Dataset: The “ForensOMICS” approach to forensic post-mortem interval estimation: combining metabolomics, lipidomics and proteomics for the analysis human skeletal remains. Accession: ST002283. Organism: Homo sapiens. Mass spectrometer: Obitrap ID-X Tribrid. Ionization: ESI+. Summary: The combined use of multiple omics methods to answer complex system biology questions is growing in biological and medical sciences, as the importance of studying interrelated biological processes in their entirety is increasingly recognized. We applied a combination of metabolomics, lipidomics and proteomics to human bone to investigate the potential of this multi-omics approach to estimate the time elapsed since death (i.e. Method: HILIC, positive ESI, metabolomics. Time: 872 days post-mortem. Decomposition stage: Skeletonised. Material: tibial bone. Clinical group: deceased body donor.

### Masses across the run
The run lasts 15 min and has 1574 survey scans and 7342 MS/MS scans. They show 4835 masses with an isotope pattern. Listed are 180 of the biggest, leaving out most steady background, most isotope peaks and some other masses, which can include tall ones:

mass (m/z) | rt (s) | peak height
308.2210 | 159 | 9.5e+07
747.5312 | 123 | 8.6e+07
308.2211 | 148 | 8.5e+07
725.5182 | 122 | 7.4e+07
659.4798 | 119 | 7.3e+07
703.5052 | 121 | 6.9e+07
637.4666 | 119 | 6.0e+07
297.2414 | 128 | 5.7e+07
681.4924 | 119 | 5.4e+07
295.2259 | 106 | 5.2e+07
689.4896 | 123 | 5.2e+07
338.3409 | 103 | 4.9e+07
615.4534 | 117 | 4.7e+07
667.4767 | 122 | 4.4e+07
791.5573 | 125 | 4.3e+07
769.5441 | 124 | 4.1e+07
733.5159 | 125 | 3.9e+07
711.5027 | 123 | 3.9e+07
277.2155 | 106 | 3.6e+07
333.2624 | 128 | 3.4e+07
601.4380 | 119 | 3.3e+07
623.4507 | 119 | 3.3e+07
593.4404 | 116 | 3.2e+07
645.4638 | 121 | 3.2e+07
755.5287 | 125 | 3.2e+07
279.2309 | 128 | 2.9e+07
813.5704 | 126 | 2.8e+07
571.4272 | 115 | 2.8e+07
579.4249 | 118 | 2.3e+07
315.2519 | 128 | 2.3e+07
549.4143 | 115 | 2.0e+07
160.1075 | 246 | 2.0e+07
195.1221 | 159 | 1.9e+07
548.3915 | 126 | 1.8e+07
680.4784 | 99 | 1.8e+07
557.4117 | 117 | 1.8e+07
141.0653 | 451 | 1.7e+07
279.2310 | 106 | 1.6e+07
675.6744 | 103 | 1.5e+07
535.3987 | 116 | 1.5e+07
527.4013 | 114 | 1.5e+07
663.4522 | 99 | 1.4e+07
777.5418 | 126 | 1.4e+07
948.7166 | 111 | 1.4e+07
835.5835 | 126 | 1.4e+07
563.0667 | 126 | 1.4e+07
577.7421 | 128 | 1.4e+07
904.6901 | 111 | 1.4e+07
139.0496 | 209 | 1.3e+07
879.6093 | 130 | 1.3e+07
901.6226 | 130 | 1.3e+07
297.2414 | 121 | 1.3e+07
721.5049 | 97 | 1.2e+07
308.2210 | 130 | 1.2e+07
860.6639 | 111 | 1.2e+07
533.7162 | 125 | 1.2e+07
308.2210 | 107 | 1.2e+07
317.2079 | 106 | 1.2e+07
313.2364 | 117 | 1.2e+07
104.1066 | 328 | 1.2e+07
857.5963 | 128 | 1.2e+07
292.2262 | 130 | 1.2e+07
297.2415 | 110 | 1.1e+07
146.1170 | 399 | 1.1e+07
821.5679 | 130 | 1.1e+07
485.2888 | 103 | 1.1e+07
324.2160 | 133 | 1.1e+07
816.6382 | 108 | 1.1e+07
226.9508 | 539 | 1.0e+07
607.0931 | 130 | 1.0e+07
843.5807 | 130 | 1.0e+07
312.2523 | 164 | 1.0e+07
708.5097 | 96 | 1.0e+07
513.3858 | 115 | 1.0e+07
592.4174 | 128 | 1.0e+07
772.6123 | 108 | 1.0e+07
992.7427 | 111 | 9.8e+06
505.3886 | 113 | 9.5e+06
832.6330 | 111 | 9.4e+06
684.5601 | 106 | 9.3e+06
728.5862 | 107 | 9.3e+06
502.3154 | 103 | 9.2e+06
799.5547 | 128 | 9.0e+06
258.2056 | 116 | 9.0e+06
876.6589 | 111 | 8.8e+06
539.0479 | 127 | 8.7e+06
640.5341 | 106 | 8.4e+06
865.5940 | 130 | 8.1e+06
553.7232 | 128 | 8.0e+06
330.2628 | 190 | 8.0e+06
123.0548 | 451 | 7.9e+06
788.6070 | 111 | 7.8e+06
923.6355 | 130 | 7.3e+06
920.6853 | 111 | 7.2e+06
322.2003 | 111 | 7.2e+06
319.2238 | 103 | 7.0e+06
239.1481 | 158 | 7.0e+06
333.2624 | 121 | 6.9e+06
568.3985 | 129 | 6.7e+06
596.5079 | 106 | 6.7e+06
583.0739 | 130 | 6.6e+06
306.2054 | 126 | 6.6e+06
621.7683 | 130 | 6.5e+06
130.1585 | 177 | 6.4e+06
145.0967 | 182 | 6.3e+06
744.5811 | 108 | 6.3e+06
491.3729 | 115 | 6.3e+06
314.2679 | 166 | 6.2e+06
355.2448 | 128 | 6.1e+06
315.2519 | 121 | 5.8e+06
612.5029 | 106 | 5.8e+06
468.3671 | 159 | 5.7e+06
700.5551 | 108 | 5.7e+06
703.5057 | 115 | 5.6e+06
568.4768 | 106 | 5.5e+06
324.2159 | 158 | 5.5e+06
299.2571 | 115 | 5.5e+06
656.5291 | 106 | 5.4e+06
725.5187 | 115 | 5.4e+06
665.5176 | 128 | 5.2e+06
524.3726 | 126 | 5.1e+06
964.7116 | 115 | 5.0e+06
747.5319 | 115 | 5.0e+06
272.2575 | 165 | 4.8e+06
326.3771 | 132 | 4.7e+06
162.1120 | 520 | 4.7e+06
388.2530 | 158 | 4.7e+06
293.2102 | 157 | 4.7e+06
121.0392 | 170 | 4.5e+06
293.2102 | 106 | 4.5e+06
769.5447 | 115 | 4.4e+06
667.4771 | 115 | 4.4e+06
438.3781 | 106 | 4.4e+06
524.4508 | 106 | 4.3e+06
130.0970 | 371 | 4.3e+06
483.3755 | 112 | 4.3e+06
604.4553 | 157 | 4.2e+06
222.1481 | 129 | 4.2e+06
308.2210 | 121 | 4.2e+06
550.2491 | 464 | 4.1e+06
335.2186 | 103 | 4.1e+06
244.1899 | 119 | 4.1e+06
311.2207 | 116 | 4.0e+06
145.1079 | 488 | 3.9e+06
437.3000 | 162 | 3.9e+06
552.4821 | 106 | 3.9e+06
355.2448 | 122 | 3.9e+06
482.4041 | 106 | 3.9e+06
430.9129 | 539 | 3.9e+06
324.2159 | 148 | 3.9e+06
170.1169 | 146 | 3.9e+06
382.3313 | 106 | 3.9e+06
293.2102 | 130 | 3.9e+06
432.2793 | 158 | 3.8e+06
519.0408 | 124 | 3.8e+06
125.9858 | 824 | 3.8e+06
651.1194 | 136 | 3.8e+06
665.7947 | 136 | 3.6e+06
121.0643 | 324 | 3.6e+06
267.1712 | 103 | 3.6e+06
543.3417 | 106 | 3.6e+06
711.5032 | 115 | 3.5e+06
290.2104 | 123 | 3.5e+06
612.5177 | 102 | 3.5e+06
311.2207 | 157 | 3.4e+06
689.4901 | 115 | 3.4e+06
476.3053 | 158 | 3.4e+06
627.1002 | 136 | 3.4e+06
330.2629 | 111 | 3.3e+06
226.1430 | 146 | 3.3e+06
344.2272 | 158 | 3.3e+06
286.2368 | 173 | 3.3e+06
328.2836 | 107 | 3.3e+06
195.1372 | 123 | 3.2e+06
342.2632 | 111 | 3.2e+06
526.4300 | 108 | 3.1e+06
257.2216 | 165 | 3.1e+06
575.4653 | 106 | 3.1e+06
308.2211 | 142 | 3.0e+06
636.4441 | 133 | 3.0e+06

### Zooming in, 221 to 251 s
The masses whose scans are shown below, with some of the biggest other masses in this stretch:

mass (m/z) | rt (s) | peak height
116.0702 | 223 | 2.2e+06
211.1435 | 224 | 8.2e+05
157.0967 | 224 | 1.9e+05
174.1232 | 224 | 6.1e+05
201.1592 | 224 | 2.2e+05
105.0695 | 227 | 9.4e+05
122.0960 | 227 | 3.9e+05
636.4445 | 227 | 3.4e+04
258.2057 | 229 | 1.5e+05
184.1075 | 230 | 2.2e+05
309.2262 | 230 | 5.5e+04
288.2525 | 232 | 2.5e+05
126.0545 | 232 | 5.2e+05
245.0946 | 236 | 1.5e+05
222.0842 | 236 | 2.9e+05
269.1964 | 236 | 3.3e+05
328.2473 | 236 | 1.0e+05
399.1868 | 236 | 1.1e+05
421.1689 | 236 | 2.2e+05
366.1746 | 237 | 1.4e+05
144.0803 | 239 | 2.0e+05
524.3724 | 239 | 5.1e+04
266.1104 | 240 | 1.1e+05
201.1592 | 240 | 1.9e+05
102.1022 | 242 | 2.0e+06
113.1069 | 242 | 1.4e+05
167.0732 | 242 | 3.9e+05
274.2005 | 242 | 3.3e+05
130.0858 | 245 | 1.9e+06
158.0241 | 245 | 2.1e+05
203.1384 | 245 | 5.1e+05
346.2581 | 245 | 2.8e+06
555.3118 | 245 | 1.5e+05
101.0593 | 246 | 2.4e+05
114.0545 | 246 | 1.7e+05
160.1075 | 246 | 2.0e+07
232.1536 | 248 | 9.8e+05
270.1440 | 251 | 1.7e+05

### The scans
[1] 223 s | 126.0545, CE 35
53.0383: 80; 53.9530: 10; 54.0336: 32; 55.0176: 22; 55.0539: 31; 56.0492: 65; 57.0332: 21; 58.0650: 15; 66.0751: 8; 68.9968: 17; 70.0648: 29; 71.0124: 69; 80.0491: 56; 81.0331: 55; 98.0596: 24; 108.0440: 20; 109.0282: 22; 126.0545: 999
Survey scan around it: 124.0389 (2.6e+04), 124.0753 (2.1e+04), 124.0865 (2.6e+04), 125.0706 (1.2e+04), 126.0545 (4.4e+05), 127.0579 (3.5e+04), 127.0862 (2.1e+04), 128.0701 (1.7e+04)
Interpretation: Ion formula C6H8NO2+; adduct and structure open. (p = 1.00).
Assigned peaks: 53.0383: C4H5+ loss of C2H3NO2 | 54.0336: C3H4N+ loss of C3H4O2 | 55.0176: C3H3O+ loss of C3H5NO | 55.0539: C4H7+ loss of C2HNO2 | 56.0492: C3H6N+ loss of C3H2O2 | 57.0332: C3H5O+ loss of C3H3NO | 68.9968: C3HO2+ loss of C3H7N | 70.0648: C4H8N+ loss of C2O2 | 71.0124: C3H3O2+ loss of C3H5N | 80.0491: C5H6N+ loss of CH2O2 | 81.0331: C5H5O+ loss of CH3NO | 98.0596: C5H8NO+ loss of CO | 108.0440: C6H6NO+ loss of H2O | 109.0282: C6H5O2+ loss of NH3 | 126.0545: C6H8NO2+ (precursor)

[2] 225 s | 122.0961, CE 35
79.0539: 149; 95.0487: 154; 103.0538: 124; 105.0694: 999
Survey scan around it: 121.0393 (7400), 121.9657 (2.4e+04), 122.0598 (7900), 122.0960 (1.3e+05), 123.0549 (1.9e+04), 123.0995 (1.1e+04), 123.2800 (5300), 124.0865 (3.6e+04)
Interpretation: C8H11N, seen as [M+H]+. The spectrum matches Phenethylamine, c1ccccc1CCN (MSI level 2).
Assigned peaks: 79.0539: C6H7+ loss of C2H5N | 105.0694: C8H9+ loss of NH3

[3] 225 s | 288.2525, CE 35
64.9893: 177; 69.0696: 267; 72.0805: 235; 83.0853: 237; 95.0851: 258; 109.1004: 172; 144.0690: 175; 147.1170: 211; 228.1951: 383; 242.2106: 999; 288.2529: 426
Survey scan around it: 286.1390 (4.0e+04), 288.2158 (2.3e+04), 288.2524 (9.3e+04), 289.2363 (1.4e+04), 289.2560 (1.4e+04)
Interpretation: C16H34NO3+; most likely C16H33NO3 as [M+H]+. No structure assigned. (p = 0.83).
Assigned peaks: 69.0696: C5H9+ | 72.0805: C4H10N+ | 83.0853: C6H11+ | 95.0851: C7H11+ | 109.1004: C8H13+ | 147.1170: C11H15+ | 228.1951: C13H26NO2+ loss of C3H8O | 242.2106: C14H28NO2+ loss of C2H6O | 288.2529: C16H34NO3+ (precursor)

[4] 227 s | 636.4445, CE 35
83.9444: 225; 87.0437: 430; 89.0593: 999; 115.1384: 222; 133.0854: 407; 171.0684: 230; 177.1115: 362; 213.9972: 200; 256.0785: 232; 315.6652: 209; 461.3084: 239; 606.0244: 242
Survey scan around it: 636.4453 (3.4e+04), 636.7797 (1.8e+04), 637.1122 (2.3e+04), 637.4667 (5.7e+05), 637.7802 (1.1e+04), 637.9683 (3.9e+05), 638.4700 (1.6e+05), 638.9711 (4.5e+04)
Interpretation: No formula scored well. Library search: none.

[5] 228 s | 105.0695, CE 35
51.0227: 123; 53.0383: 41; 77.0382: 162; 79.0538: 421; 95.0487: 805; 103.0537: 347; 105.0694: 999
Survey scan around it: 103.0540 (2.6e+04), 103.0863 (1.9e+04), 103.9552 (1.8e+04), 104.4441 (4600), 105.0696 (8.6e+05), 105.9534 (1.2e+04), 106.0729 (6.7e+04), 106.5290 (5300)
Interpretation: Appears at about the same time as scan 2, and the two masses fit one molecule, C8H11N, as [M+H]+ there and [M+H-NH3]+ here. The ion is then C8H9+.

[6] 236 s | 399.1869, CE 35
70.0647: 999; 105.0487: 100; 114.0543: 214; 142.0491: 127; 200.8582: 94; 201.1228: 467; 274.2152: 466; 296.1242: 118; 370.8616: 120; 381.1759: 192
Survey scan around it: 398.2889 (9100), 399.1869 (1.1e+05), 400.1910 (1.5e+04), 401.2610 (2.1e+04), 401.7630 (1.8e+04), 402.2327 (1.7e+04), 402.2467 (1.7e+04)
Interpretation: C17H27N4O7+; most likely C17H26N4O7 as [M+H]+. No structure assigned. This scan alone may not settle the call. (p = 0.77).
Assigned peaks: 70.0647: C4H8N+ | 114.0543: C5H8NO2+ | 142.0491: C6H8NO3+ | 201.1228: C9H17N2O3+ | 296.1242: C15H20O6+• | 381.1759: C17H25N4O6+ loss of H2O

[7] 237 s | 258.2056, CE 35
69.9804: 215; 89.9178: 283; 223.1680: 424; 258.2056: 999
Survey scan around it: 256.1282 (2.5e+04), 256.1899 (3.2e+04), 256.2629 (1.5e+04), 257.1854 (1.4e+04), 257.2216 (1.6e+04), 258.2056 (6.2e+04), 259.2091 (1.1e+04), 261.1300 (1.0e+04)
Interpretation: Ion formula probably C14H28NO3+.

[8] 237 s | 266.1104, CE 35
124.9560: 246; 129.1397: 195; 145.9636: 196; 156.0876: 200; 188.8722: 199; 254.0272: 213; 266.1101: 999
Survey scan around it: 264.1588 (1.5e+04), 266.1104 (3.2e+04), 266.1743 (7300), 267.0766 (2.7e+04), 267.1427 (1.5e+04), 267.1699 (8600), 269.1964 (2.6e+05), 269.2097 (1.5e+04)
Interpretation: Ion formula probably C10H17N3NaO4+. Another ion of the same compound would help confirm this.

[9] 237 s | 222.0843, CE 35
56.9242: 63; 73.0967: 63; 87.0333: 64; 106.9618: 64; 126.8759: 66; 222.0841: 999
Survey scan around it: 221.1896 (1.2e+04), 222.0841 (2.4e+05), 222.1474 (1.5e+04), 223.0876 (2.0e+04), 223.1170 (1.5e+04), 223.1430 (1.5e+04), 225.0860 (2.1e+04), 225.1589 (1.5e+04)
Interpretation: Ion formula C8H13N3NaO3+; adduct and structure open. Another ion of the same compound would help confirm this.

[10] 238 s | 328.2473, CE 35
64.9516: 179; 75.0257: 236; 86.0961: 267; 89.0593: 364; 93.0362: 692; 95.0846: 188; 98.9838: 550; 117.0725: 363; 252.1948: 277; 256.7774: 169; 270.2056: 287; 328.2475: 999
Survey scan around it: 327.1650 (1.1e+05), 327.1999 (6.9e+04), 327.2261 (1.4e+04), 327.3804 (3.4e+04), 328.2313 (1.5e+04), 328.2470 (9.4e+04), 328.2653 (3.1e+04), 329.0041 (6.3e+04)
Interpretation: Ion formula probably C18H34NO4+. Another ion of the same compound would help confirm this.

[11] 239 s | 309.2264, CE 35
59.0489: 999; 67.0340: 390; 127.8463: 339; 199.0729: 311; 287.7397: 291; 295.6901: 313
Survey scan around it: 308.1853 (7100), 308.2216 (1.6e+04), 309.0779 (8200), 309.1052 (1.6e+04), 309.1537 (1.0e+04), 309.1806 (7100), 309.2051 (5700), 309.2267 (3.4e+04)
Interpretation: Ion formula probably C15H33O6+. This scan alone may not settle the call. The spectrum may be mixed.

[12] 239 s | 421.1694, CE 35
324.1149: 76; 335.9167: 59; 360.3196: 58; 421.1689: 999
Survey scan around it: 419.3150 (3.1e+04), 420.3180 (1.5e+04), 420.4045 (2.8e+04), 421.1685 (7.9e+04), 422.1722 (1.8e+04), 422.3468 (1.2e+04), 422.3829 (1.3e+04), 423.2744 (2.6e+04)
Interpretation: Comes out with scan 6, and the two masses fit one molecule, C17H26N4O7, as [M+H]+ there and [M+Na]+ here. So this ion is probably C17H26N4NaO7+.

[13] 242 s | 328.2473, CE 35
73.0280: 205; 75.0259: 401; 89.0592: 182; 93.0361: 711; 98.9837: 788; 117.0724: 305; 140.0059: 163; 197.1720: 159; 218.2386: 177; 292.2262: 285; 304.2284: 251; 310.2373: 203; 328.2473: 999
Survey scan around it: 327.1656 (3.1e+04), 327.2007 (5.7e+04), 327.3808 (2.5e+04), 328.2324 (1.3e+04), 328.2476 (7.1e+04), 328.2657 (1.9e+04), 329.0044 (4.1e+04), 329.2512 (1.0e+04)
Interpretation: Ion formula probably C18H34NO4+. Another ion of the same compound would help confirm this. Much of the strong signal is not assigned to this ion.

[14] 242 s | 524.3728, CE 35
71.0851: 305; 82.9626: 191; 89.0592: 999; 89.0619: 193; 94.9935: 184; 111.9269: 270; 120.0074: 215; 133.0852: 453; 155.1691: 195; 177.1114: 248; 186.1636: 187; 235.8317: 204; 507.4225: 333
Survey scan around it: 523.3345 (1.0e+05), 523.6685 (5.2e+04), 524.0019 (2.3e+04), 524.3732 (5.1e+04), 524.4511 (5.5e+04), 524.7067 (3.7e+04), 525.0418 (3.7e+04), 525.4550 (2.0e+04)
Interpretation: No formula scored well. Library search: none. The spectrum may be mixed.

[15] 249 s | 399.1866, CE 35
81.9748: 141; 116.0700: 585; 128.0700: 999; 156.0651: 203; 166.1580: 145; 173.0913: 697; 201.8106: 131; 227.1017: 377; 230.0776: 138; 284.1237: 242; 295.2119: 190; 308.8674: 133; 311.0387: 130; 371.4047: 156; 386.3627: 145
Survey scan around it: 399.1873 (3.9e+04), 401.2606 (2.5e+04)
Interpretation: C17H27N4O7+; most likely C17H26N4O7 as [M+H]+. No structure assigned. (p = 0.79). Class: Polypeptides.
Assigned peaks: 116.0700: C5H10NO2+ | 128.0700: C6H10NO2+ | 156.0651: C7H10NO3+ | 166.1580: C11H20N+ | 173.0913: C7H13N2O3+ | 227.1017: C10H15N2O4+ | 230.0776: C10H14O6+• | 284.1237: C14H20O6+•

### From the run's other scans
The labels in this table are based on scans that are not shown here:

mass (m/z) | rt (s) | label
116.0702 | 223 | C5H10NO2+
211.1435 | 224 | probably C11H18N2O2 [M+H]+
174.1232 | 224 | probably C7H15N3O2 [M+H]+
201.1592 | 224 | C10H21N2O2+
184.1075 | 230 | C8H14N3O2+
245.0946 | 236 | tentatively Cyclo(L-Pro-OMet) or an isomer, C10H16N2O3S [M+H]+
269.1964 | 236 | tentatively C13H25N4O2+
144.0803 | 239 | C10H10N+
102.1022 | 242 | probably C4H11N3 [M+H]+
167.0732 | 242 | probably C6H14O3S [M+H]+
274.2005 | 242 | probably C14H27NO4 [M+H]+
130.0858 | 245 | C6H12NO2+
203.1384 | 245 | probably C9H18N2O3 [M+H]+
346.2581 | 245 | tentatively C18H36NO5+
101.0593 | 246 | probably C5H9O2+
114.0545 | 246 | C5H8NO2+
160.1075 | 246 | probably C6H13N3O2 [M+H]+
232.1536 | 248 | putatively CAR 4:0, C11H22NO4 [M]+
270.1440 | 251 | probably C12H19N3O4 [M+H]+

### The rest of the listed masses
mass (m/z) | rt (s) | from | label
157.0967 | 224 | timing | probably [M+H-NH3]+ of the molecule that gives 174.1232 (C7H15N3O2)
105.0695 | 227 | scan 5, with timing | probably [M+H-NH3]+ of the molecule that gives 122.0960 (putatively Phenethylamine)
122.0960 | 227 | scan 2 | putatively Phenethylamine, C8H11N [M+H]+
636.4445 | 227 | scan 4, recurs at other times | unassigned (perhaps background, or a peak's tail)
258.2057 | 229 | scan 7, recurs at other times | tentatively C14H28NO3+ (perhaps background, or a peak's tail)
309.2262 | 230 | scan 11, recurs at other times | tentatively C15H33O6+ (the spectrum may be mixed) (perhaps background, or a peak's tail)
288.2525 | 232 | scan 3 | probably C16H33NO3 [M+H]+
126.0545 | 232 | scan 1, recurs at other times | C6H8NO2+ (perhaps background, or a peak's tail)
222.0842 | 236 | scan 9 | probably C8H13N3NaO3+
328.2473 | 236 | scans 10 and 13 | tentatively C18H34NO4+
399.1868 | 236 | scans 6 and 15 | probably C17H26N4O7 [M+H]+
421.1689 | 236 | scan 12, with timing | probably [M+Na]+ of the molecule that gives 399.1868 (C17H26N4O7)
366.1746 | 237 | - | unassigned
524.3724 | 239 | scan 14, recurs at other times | unassigned (perhaps background, or a peak's tail)
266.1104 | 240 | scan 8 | tentatively C10H17N3NaO4+
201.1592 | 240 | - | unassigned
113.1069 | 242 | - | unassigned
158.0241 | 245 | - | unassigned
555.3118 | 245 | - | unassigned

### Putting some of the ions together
- At 224 s, 2 masses probably come from one molecule, C7H15N3O2: 174.1232 [M+H]+ and 157.0967 [M+H-NH3]+.
- At 227 s, 2 masses probably come from one molecule, putatively Phenethylamine (C8H11N): 122.0960 [M+H]+ and 105.0695 [M+H-NH3]+.
- At 236 s, 2 masses probably come from one molecule, C17H26N4O7: 399.1868 [M+H]+ and 421.1689 [M+Na]+.